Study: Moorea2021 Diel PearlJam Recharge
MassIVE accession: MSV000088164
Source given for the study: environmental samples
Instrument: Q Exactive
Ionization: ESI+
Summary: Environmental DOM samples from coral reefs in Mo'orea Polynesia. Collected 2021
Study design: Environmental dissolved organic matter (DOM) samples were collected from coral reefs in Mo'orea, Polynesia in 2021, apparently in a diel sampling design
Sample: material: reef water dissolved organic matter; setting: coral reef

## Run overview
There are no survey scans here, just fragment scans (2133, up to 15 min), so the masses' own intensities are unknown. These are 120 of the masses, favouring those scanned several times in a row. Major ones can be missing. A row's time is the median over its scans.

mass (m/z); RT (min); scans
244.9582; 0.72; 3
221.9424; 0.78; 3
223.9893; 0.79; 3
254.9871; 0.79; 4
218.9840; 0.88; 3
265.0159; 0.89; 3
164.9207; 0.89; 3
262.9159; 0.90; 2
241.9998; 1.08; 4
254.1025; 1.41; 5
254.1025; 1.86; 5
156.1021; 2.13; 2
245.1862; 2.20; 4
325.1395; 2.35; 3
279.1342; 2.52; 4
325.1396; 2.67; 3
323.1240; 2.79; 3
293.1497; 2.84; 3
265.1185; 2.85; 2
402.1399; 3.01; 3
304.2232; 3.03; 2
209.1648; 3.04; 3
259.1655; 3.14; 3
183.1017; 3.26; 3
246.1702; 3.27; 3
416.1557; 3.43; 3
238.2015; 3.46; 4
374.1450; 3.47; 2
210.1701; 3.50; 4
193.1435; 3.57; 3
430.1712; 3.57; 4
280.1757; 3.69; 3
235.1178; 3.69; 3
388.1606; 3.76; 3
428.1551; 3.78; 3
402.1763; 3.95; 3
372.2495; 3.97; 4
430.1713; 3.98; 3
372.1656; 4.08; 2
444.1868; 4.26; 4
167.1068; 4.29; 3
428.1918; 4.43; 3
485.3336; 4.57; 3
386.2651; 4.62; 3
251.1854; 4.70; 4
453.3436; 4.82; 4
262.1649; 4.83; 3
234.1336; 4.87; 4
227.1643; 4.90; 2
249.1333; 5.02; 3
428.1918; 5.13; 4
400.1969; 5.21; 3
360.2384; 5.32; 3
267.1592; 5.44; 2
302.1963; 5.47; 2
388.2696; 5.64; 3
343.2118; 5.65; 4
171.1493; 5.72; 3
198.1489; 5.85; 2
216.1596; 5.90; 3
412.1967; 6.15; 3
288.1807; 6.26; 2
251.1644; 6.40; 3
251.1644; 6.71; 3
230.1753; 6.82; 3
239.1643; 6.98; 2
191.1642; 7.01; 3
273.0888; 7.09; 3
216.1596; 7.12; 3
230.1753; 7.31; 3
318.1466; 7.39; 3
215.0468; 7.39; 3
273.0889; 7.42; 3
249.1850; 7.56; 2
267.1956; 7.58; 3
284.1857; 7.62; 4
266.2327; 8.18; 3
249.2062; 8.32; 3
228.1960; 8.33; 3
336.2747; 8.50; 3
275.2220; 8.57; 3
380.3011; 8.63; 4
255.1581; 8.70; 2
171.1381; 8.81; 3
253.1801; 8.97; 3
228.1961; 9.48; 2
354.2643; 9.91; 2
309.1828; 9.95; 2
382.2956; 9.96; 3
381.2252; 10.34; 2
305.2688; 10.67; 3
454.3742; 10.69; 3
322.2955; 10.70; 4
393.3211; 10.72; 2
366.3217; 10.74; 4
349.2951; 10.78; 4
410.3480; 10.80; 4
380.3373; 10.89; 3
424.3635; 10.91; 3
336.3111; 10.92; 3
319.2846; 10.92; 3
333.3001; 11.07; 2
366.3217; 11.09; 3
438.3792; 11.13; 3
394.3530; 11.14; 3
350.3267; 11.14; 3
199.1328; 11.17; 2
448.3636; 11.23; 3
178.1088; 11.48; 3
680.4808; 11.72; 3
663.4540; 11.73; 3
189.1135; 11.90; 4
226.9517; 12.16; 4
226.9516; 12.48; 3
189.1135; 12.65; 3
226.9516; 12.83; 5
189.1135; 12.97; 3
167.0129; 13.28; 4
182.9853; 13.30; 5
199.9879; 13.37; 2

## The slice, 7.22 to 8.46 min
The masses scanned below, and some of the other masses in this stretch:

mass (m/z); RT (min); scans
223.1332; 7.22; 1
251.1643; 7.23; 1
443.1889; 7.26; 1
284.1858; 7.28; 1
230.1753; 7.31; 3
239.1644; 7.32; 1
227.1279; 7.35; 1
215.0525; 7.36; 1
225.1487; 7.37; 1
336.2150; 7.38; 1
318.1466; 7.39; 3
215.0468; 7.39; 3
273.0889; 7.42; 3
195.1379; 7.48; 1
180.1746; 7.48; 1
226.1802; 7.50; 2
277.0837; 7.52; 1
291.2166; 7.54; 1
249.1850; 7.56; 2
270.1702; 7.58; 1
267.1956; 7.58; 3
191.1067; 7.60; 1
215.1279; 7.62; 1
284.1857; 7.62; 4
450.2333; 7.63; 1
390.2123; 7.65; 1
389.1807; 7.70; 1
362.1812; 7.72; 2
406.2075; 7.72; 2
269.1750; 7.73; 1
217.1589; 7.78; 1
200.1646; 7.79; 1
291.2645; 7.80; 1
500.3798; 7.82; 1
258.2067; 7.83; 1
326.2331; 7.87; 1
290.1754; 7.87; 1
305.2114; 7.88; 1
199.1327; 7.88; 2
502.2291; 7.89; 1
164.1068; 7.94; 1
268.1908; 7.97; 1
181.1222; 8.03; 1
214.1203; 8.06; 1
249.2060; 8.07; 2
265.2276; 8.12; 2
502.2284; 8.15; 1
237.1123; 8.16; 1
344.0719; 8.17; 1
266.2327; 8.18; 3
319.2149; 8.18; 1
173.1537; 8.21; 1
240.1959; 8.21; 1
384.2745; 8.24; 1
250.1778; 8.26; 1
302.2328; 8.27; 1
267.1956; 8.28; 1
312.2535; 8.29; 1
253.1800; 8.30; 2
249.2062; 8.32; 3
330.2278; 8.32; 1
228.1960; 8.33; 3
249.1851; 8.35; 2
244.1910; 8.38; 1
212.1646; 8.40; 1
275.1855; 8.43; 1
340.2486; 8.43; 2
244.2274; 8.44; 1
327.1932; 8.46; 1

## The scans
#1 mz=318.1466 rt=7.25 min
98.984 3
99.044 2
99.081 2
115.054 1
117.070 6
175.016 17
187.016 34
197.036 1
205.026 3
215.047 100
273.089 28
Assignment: Neutral losses: C2H7N to 273.089. Tentative formulas, best first: C14H25NO5P+ 0.65; C19H21NNaO2+ 0.11. Top candidate: [M+H]+ of C14H24NO5P. If C14H25NO5P+: peaks explained: 273.089 C12H18O5P+, 215.047 C9H12O4P+, 187.016 C7H8O4P+, 175.016 C6H8O4P+, 117.070 C9H9+. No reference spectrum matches.

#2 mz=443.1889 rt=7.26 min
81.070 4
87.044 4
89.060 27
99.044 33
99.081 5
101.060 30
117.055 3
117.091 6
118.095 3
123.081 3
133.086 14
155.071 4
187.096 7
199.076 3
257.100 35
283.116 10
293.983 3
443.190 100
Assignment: C19H32NaO10+; most likely C19H32O10 as [M+Na]+. No structure assigned.
Peaks:
m/z 443.190 precursor
m/z 283.116 C12H20NaO6+
m/z 257.100 C10H18NaO6+
m/z 199.076 C13H11O2+
m/z 187.096 C9H15O4+
m/z 155.071 C8H11O3+
m/z 133.086 C6H13O3+
m/z 123.081 C8H11O+
m/z 117.091 C6H13O2+
m/z 117.055 C5H9O3+
m/z 101.060 C5H9O2+
m/z 99.081 C6H11O+
m/z 99.044 C5H7O2+
m/z 89.060 C4H9O2+
m/z 87.044 C4H7O2+
m/z 81.070 C6H9+

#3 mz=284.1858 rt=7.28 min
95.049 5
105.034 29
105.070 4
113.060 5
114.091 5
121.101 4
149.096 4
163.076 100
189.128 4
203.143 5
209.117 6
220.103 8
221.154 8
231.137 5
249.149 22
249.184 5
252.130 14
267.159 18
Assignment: C15H26NO4+; most likely C15H22O4 as [M+NH4]+. No structure assigned. Some main peaks are unassigned, so the spectrum may be mixed.

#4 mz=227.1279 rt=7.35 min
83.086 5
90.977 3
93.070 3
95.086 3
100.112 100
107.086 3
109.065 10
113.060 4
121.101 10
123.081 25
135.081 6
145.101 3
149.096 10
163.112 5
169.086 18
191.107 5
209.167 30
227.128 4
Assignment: C12H19O4+; most likely C12H18O4 as [M+H]+. No structure assigned. Some main peaks are unassigned, so the spectrum may be mixed.

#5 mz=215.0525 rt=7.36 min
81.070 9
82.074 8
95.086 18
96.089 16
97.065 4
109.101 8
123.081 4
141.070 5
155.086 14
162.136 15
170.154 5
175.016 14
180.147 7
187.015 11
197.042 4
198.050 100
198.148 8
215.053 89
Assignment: Tentative composition C13H11OS+.
Ranked candidates for C13H10OS [M+H]+:
9H-thioxanthene 10-oxide, O=S1c2ccccc2Cc2ccccc21, p=0.22
1-methyldibenzothiophene 5-oxide, Cc1cccc2c1-c1ccccc1S2=O, p=0.04
other, p=0.74
Peaks:
m/z 215.053 precursor
m/z 198.050 C13H10S+•
m/z 197.042 C13H9S+ (loss of H2O)
m/z 155.086 C12H11+ (loss of COS)
m/z 141.070 C11H9+ (loss of C2H2OS)

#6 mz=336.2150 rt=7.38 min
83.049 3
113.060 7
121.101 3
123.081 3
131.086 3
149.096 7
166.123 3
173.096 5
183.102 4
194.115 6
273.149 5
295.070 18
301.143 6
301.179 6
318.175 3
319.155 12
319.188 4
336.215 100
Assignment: Tentative composition C17H31NNaO4+. This ion alone may not settle the call.
Peaks:
m/z 336.215 precursor
m/z 319.188 C17H28NaO4+ (loss of NH3)
m/z 194.115 C9H17NNaO2+
m/z 183.102 C10H15O3+
m/z 173.096 C12H13O+
m/z 166.123 C10H16NO+
m/z 149.096 C10H13O+
m/z 131.086 C10H11+
m/z 123.081 C8H11O+
m/z 121.101 C9H13+
m/z 113.060 C6H9O2+
m/z 83.049 C5H7O+

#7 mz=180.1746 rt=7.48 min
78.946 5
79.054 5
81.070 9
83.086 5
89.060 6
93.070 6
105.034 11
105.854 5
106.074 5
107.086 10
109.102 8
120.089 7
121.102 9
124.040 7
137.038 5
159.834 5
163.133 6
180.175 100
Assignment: Composition C12H22N+; not identified further. Possibly formed in the source.

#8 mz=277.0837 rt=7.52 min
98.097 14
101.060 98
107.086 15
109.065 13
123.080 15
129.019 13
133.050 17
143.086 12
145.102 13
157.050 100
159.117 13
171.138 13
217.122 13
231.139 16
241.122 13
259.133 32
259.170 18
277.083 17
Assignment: Tentative composition C13H18KO4+. This ion alone may not settle the call.
Peaks:
m/z 277.083 precursor
m/z 159.117 C12H15+
m/z 157.050 C7H9O4+
m/z 145.102 C11H13+
m/z 143.086 C11H11+
m/z 133.050 C5H9O4+
m/z 129.019 C5H5O4+
m/z 123.080 C8H11O+
m/z 109.065 C7H9O+
m/z 107.086 C8H11+
m/z 101.060 C5H9O2+

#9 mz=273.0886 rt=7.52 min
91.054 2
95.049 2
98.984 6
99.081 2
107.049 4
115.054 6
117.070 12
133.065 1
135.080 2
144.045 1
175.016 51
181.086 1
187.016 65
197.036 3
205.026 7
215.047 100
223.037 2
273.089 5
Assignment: Tentative composition C12H18O5P+.
Peaks:
m/z 273.089 precursor
m/z 215.047 C9H12O4P+ (loss of C3H6O)
m/z 205.026 C7H10O5P+ (loss of C5H8)
m/z 187.016 C7H8O4P+ (loss of C5H10O)
m/z 175.016 C6H8O4P+ (loss of C6H10O)
m/z 117.070 C9H9+
m/z 115.054 C9H7+
m/z 98.984 H4O4P+

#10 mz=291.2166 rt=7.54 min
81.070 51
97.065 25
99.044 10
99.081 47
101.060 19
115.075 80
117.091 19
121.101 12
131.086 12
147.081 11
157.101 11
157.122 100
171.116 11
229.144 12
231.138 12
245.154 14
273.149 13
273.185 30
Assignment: C15H31O5+; most likely C15H30O5 as [M+H]+. No structure assigned.
Peaks:
m/z 229.144 C12H21O4+
m/z 157.122 C9H17O2+
m/z 157.101 C12H13+
m/z 147.081 C10H11O+
m/z 131.086 C10H11+
m/z 121.101 C9H13+
m/z 117.091 C6H13O2+
m/z 115.075 C6H11O2+
m/z 101.060 C5H9O2+
m/z 99.081 C6H11O+
m/z 99.044 C5H7O2+
m/z 97.065 C6H9O+
m/z 81.070 C6H9+

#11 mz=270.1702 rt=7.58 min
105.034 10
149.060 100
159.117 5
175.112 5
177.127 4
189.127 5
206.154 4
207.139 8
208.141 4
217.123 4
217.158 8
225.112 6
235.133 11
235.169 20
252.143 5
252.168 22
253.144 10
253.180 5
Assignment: C14H24NO4+; most likely C14H20O4 as [M+NH4]+. No structure assigned. Some main peaks are unassigned, so the spectrum may be mixed.

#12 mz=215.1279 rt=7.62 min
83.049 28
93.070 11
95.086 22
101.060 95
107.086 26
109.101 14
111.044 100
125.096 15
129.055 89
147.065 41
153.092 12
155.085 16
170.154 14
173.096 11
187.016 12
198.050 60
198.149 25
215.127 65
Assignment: C11H19O4+; most likely C11H18O4 as [M+H]+. No structure assigned.
Peaks:
m/z 215.127 precursor
m/z 153.092 C9H13O2+ (loss of C2H6O2)
m/z 147.065 C6H11O4+ (loss of C5H8)
m/z 129.055 C6H9O3+ (loss of C5H10O)
m/z 125.096 C8H13O+ (loss of C3H6O3)
m/z 111.044 C6H7O2+
m/z 109.101 C8H13+
m/z 107.086 C8H11+
m/z 101.060 C5H9O2+
m/z 95.086 C7H11+
m/z 93.070 C7H9+
m/z 83.049 C5H7O+

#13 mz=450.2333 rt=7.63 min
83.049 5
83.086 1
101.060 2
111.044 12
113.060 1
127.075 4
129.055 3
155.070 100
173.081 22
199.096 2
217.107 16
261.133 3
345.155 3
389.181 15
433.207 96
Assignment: Likely 1,4,7,14,17,20-hexaoxacyclohexacosane-8,13,21,26-tetrone, O=C1CCCCC(=O)OCCOCCOC(=O)CCCCC(=O)OCCOCCO1 (C20H32O10, [M+NH4]+).
Ranked candidates for C20H32O10 [M+NH4]+:
1,4,7,14,17,20-hexaoxacyclohexacosane-8,13,21,26-tetrone, O=C1CCCCC(=O)OCCOCCOC(=O)CCCCC(=O)OCCOCCO1, p=0.73
other, p=0.27
Peaks:
m/z 433.207 C20H33O10+ (loss of NH3)
m/z 389.181 C18H29O9+ (loss of C2H7NO)
m/z 217.107 C10H17O5+
m/z 173.081 C8H13O4+
m/z 155.070 C8H11O3+
m/z 111.044 C6H7O2+
m/z 83.049 C5H7O+

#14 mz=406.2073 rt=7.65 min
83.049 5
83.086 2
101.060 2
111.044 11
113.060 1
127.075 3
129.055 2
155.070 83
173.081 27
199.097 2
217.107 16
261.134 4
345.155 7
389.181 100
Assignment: [M+NH4]+ of C18H28O9; best candidate, uncertain: 1,4,7,14,17-pentaoxacyclotricosane-8,13,18,23-tetrone, O=C1CCCCC(=O)OCCOC(=O)CCCCC(=O)OCCOCCO1.
Ranked candidates for C18H28O9 [M+NH4]+:
1,4,7,14,17-pentaoxacyclotricosane-8,13,18,23-tetrone, O=C1CCCCC(=O)OCCOC(=O)CCCCC(=O)OCCOCCO1, p=0.64
other, p=0.36
Peaks:
m/z 389.181 C18H29O9+ (loss of NH3)
m/z 345.155 C16H25O8+ (loss of C2H7NO)
m/z 261.134 C12H21O6+
m/z 217.107 C10H17O5+
m/z 173.081 C8H13O4+
m/z 155.070 C8H11O3+
m/z 111.044 C6H7O2+
m/z 83.049 C5H7O+

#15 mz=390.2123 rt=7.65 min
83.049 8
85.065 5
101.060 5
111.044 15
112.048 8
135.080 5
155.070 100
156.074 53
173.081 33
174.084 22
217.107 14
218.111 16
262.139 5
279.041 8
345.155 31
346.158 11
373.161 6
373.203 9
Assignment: C18H32NO8+; most likely C18H28O8 as [M+NH4]+. No structure assigned.
Peaks:
m/z 345.155 C16H25O8+ (loss of C2H7N)
m/z 217.107 C10H17O5+
m/z 173.081 C8H13O4+
m/z 155.070 C8H11O3+
m/z 135.080 C9H11O+
m/z 111.044 C6H7O2+
m/z 101.060 C5H9O2+
m/z 85.065 C5H9O+
m/z 83.049 C5H7O+

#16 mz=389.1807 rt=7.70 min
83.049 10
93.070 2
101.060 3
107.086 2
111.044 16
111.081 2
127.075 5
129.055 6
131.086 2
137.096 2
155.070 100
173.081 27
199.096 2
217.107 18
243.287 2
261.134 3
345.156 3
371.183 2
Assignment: Appears at about the same time as scan 14, and together they fit one molecule, C18H28O9, as [M+NH4]+ there and [M+H]+ here. [M+H]+ of C18H28O9; best candidate, uncertain: 1,4,7,14,17-pentaoxacyclotricosane-8,13,18,23-tetrone, O=C1CCCCC(=O)OCCOC(=O)CCCCC(=O)OCCOCCO1.
Ranked candidates for C18H28O9 [M+H]+:
1,4,7,14,17-pentaoxacyclotricosane-8,13,18,23-tetrone, O=C1CCCCC(=O)OCCOC(=O)CCCCC(=O)OCCOCCO1, p=0.63
other, p=0.37
Peaks:
m/z 217.107 C10H17O5+
m/z 173.081 C8H13O4+
m/z 155.070 C8H11O3+
m/z 129.055 C6H9O3+
m/z 127.075 C7H11O2+
m/z 111.044 C6H7O2+
m/z 83.049 C5H7O+

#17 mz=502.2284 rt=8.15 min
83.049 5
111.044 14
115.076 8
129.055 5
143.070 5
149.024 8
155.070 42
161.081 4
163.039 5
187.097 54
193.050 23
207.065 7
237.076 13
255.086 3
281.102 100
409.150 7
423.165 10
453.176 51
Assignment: C23H36NO11+; most likely C23H32O11 as [M+NH4]+. No structure assigned.
Peaks:
m/z 453.176 C22H29O10+
m/z 423.165 C21H27O9+
m/z 409.150 C20H25O9+
m/z 281.102 C14H17O6+
m/z 237.076 C12H13O5+
m/z 207.065 C11H11O4+
m/z 193.050 C10H9O4+
m/z 187.097 C9H15O4+
m/z 163.039 C9H7O3+
m/z 155.070 C8H11O3+
m/z 149.024 C8H5O3+
m/z 143.070 C7H11O3+
m/z 129.055 C6H9O3+
m/z 115.076 C6H11O2+
m/z 111.044 C6H7O2+
m/z 83.049 C5H7O+

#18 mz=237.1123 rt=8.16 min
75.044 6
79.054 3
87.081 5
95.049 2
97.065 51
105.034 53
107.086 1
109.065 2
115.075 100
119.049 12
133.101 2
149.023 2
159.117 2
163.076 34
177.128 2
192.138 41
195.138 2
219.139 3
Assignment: C13H17O4+; most likely C13H16O4 as [M+H]+. No structure assigned.
Peaks:
m/z 163.076 C10H11O2+ (loss of C3H6O2)
m/z 119.049 C8H7O+
m/z 115.075 C6H11O2+
m/z 105.034 C7H5O+
m/z 97.065 C6H9O+
m/z 87.081 C5H11O+
m/z 75.044 C3H7O2+

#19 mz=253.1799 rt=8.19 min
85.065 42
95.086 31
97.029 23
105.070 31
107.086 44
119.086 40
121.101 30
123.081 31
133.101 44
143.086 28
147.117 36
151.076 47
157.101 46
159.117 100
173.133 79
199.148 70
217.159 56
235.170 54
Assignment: C15H25O3+; most likely C15H24O3 as [M+H]+. No structure assigned.
Peaks:
m/z 235.170 C15H23O2+ (loss of H2O)
m/z 217.159 C15H21O+ (loss of 2 H2O)
m/z 199.148 C15H19+ (loss of 3 H2O)
m/z 173.133 C13H17+
m/z 159.117 C12H15+
m/z 157.101 C12H13+
m/z 151.076 C9H11O2+
m/z 147.117 C11H15+
m/z 133.101 C10H13+
m/z 123.081 C8H11O+
m/z 121.101 C9H13+
m/z 119.086 C9H11+
m/z 107.086 C8H11+
m/z 105.070 C8H9+
m/z 97.029 C5H5O2+
m/z 95.086 C7H11+
m/z 85.065 C5H9O+

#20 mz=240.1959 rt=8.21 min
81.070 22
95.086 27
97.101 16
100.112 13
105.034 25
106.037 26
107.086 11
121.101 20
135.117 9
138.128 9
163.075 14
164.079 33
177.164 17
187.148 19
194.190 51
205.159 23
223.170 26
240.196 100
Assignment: Composition C14H26NO2+; not identified further.
Peaks:
m/z 240.196 precursor
m/z 223.170 C14H23O2+ (loss of NH3)
m/z 205.159 C14H21O+ (loss of H2O + NH3)
m/z 194.190 C13H24N+ (loss of CH2O2)
m/z 187.148 C14H19+ (loss of 2 H2O + NH3)
m/z 177.164 C13H21+ (loss of CH5NO2)
m/z 138.128 C9H16N+
m/z 135.117 C10H15+
m/z 121.101 C9H13+
m/z 107.086 C8H11+
m/z 105.034 C7H5O+
m/z 100.112 C6H14N+
m/z 97.101 C7H13+
m/z 95.086 C7H11+
m/z 81.070 C6H9+

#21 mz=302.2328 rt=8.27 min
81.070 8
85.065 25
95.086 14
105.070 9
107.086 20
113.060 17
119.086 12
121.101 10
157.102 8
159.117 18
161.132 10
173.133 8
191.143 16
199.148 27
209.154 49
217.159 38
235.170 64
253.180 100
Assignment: Composition C16H32NO4+; not identified further.
Peaks:
m/z 253.180 C15H25O3+
m/z 235.170 C15H23O2+
m/z 217.159 C15H21O+
m/z 209.154 C13H21O2+
m/z 199.148 C15H19+
m/z 191.143 C13H19O+
m/z 173.133 C13H17+
m/z 161.132 C12H17+
m/z 159.117 C12H15+
m/z 157.102 C12H13+
m/z 121.101 C9H13+
m/z 119.086 C9H11+
m/z 113.060 C6H9O2+
m/z 107.086 C8H11+
m/z 105.070 C8H9+
m/z 95.086 C7H11+
m/z 85.065 C5H9O+
m/z 81.070 C6H9+

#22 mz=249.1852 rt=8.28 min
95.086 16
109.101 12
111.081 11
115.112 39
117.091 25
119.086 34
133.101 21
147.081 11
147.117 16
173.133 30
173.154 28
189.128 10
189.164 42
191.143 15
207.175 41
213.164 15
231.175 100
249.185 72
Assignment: Composition C16H25O2+; not identified further.
Peaks:
m/z 249.185 precursor
m/z 231.175 C16H23O+ (loss of H2O)
m/z 213.164 C16H21+ (loss of 2 H2O)
m/z 207.175 C14H23O+ (loss of C2H2O)
m/z 191.143 C13H19O+ (loss of C3H6O)
m/z 189.164 C14H21+ (loss of C2H4O2)
m/z 189.128 C13H17O+ (loss of C3H8O)
m/z 173.154 C10H21O2+ (loss of C6H4)
m/z 173.133 C13H17+ (loss of C3H8O2)
m/z 147.117 C11H15+
m/z 147.081 C10H11O+
m/z 133.101 C10H13+
m/z 119.086 C9H11+
m/z 117.091 C6H13O2+
m/z 115.112 C7H15O+
m/z 111.081 C7H11O+
m/z 109.101 C8H13+
m/z 95.086 C7H11+

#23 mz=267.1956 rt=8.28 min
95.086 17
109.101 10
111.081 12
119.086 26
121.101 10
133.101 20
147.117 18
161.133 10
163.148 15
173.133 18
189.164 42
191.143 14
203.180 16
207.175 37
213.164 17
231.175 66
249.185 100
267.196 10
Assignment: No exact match. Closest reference: 12,15-dihydroxy-7-methyl-8-oxabicyclo[11.3.0]hexadeca-2,10-dien-9-one, CC1CCCC=CC2CC(O)CC2C(O)C=CC(=O)O1 ([M+H-H2O]+ 263.1642), shifted by +4.0313 (+H4). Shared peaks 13, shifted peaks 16. Ion formula C16H27O3+. Treat the relationship as a lead only.
Peaks:
m/z 267.196 precursor
m/z 249.185 C16H25O2+ (loss of H2O)
m/z 231.175 C16H23O+ (loss of 2 H2O)
m/z 213.164 C16H21+ (loss of 3 H2O)
m/z 207.175 C14H23O+ (loss of C2H4O2)
m/z 203.180 C15H23+ (loss of CH2O2 + H2O)
m/z 189.164 C14H21+ (loss of C2H6O3)
m/z 173.133 C13H17+
m/z 163.148 C12H19+
m/z 161.133 C12H17+
m/z 147.117 C11H15+
m/z 133.101 C10H13+
m/z 121.101 C9H13+
m/z 119.086 C9H11+
m/z 111.081 C7H11O+
m/z 109.101 C8H13+
m/z 95.086 C7H11+

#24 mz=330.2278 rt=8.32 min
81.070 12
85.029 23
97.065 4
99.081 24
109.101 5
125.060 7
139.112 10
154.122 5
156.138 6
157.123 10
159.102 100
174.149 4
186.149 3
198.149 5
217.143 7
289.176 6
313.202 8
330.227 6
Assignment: Composition C17H32NO5+; not identified further.
Peaks:
m/z 330.227 precursor
m/z 313.202 C17H29O5+ (loss of NH3)
m/z 217.143 C11H21O4+
m/z 198.149 C11H20NO2+
m/z 159.102 C8H15O3+
m/z 157.123 C9H17O2+
m/z 156.138 C9H18NO+
m/z 154.122 C9H16NO+
m/z 139.112 C9H15O+
m/z 125.060 C7H9O2+
m/z 109.101 C8H13+
m/z 99.081 C6H11O+
m/z 85.029 C4H5O2+
m/z 81.070 C6H9+

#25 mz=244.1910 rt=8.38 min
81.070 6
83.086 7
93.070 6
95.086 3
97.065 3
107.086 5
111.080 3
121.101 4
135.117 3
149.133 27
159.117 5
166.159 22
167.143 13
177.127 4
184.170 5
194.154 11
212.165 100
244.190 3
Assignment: Composition C13H26NO3+; not identified further.
Peaks:
m/z 244.190 precursor
m/z 212.165 C12H22NO2+ (loss of CH4O)
m/z 194.154 C12H20NO+
m/z 184.170 C11H22NO+ (loss of C2H4O2)
m/z 177.127 C12H17O+
m/z 167.143 C11H19O+ (loss of C2H7NO2)
m/z 166.159 C11H20N+ (loss of C2H6O3)
m/z 159.117 C12H15+
m/z 149.133 C11H17+
m/z 107.086 C8H11+
m/z 93.070 C7H9+
m/z 83.086 C6H11+
m/z 81.070 C6H9+

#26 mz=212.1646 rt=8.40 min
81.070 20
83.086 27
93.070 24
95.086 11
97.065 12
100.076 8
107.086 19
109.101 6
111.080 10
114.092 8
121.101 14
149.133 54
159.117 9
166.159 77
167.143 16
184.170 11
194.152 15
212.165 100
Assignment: Composition C12H22NO2+; not identified further.
Peaks:
m/z 212.165 precursor
m/z 184.170 C11H22NO+ (loss of CO)
m/z 167.143 C11H19O+ (loss of CH3NO)
m/z 166.159 C11H20N+ (loss of CH2O2)
m/z 159.117 C12H15+ (loss of 2 H2O + NH3)
m/z 149.133 C11H17+ (loss of CH5NO2)
m/z 121.101 C9H13+ (loss of C3H9NO2)
m/z 114.092 C6H12NO+ (loss of C6H10O)
m/z 111.080 C7H11O+
m/z 109.101 C8H13+
m/z 107.086 C8H11+
m/z 100.076 C5H10NO+
m/z 97.065 C6H9O+
m/z 95.086 C7H11+
m/z 93.070 C7H9+
m/z 83.086 C6H11+
m/z 81.070 C6H9+

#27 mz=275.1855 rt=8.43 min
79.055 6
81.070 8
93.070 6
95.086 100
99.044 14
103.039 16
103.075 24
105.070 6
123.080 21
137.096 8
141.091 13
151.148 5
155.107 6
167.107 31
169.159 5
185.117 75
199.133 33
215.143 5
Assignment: Composition C14H27O5+; not identified further.
Peaks:
m/z 199.133 C11H19O3+ (loss of C3H8O2)
m/z 185.117 C10H17O3+ (loss of C4H10O2)
m/z 169.159 C11H21O+
m/z 155.107 C9H15O2+
m/z 151.148 C11H19+
m/z 141.091 C8H13O2+
m/z 137.096 C9H13O+
m/z 123.080 C8H11O+
m/z 105.070 C8H9+
m/z 103.075 C5H11O2+
m/z 103.039 C4H7O3+
m/z 99.044 C5H7O2+
m/z 95.086 C7H11+
m/z 93.070 C7H9+
m/z 81.070 C6H9+
m/z 79.055 C6H7+

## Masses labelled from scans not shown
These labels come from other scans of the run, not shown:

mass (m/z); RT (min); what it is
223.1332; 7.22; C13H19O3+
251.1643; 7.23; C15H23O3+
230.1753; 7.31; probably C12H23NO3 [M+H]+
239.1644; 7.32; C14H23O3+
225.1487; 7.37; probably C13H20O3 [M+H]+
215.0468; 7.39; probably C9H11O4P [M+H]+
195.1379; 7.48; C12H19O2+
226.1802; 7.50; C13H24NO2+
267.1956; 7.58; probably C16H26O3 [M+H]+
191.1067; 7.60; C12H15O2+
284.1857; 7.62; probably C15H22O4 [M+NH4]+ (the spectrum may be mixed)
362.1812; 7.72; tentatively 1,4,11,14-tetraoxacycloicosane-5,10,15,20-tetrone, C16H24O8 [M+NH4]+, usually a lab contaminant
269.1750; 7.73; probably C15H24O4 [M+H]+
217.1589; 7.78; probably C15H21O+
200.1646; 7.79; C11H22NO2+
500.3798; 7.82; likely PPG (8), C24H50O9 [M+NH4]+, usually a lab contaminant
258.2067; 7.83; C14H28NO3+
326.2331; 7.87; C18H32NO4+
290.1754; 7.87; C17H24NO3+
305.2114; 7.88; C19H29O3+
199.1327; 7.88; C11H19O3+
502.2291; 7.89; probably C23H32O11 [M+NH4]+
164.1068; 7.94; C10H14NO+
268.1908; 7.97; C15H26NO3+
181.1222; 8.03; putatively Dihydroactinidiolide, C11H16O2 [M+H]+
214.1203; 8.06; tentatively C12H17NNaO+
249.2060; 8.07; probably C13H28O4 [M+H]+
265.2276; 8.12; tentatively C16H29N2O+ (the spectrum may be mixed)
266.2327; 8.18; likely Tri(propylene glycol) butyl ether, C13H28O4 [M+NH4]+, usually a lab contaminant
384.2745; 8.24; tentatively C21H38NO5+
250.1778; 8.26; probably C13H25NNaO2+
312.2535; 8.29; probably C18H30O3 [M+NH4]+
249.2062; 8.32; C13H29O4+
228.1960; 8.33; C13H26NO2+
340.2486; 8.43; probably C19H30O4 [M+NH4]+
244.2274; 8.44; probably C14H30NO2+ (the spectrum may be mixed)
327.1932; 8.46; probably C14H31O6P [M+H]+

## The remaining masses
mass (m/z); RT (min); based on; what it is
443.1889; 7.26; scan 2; probably C19H32O10 [M+Na]+
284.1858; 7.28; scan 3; probably C15H22O4 [M+NH4]+ (the spectrum may be mixed)
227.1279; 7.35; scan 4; probably C12H18O4 [M+H]+ (the spectrum may be mixed)
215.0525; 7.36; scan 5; tentatively C13H11OS+
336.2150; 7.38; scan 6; tentatively C17H31NNaO4+
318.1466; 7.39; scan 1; no label
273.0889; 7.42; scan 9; tentatively C12H18O5P+
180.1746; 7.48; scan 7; probably C12H22N+
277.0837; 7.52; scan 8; tentatively C13H18KO4+
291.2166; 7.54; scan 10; probably C15H30O5 [M+H]+
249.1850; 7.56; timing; probably [M+H-H2O]+ of the molecule that gives 267.1956 (C16H26O3)
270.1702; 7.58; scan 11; probably C14H20O4 [M+NH4]+ (the spectrum may be mixed)
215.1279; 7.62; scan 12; probably C11H18O4 [M+H]+
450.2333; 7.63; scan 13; likely 1,4,7,14,17,20-hexaoxacyclohexacosane-8,13,21,26-tetrone, C20H32O10 [M+NH4]+, usually a lab contaminant
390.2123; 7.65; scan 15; probably C18H28O8 [M+NH4]+
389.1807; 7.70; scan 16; tentatively 1,4,7,14,17-pentaoxacyclotricosane-8,13,18,23-tetrone, C18H28O9 [M+H]+, usually a lab contaminant
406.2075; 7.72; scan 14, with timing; probably [M+NH4]+ of the molecule that gives 389.1807 (C18H28O9), usually a lab contaminant
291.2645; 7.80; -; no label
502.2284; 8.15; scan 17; probably C23H32O11 [M+NH4]+
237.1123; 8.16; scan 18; probably C13H16O4 [M+H]+
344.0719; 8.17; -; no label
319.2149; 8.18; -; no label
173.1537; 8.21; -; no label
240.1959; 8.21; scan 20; C14H26NO2+
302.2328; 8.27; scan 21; C16H32NO4+
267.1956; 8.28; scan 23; C16H27O3+
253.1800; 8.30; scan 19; probably C15H24O3 [M+H]+
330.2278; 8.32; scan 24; C17H32NO5+
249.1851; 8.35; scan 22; C16H25O2+
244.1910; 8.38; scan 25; C13H26NO3+
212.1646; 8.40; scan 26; C12H22NO2+
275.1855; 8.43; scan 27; C14H27O5+

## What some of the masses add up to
- At 7.58 min, 2 masses probably come from one molecule, C16H26O3: 267.1956 [M+H]+ and 249.1850 [M+H-H2O]+.
- At 7.70 min, 2 masses probably come from one molecule, tentatively 1,4,7,14,17-pentaoxacyclotricosane-8,13,18,23-tetrone (C18H28O9), usually a lab contaminant: 389.1807 [M+H]+ and 406.2075 [M+NH4]+.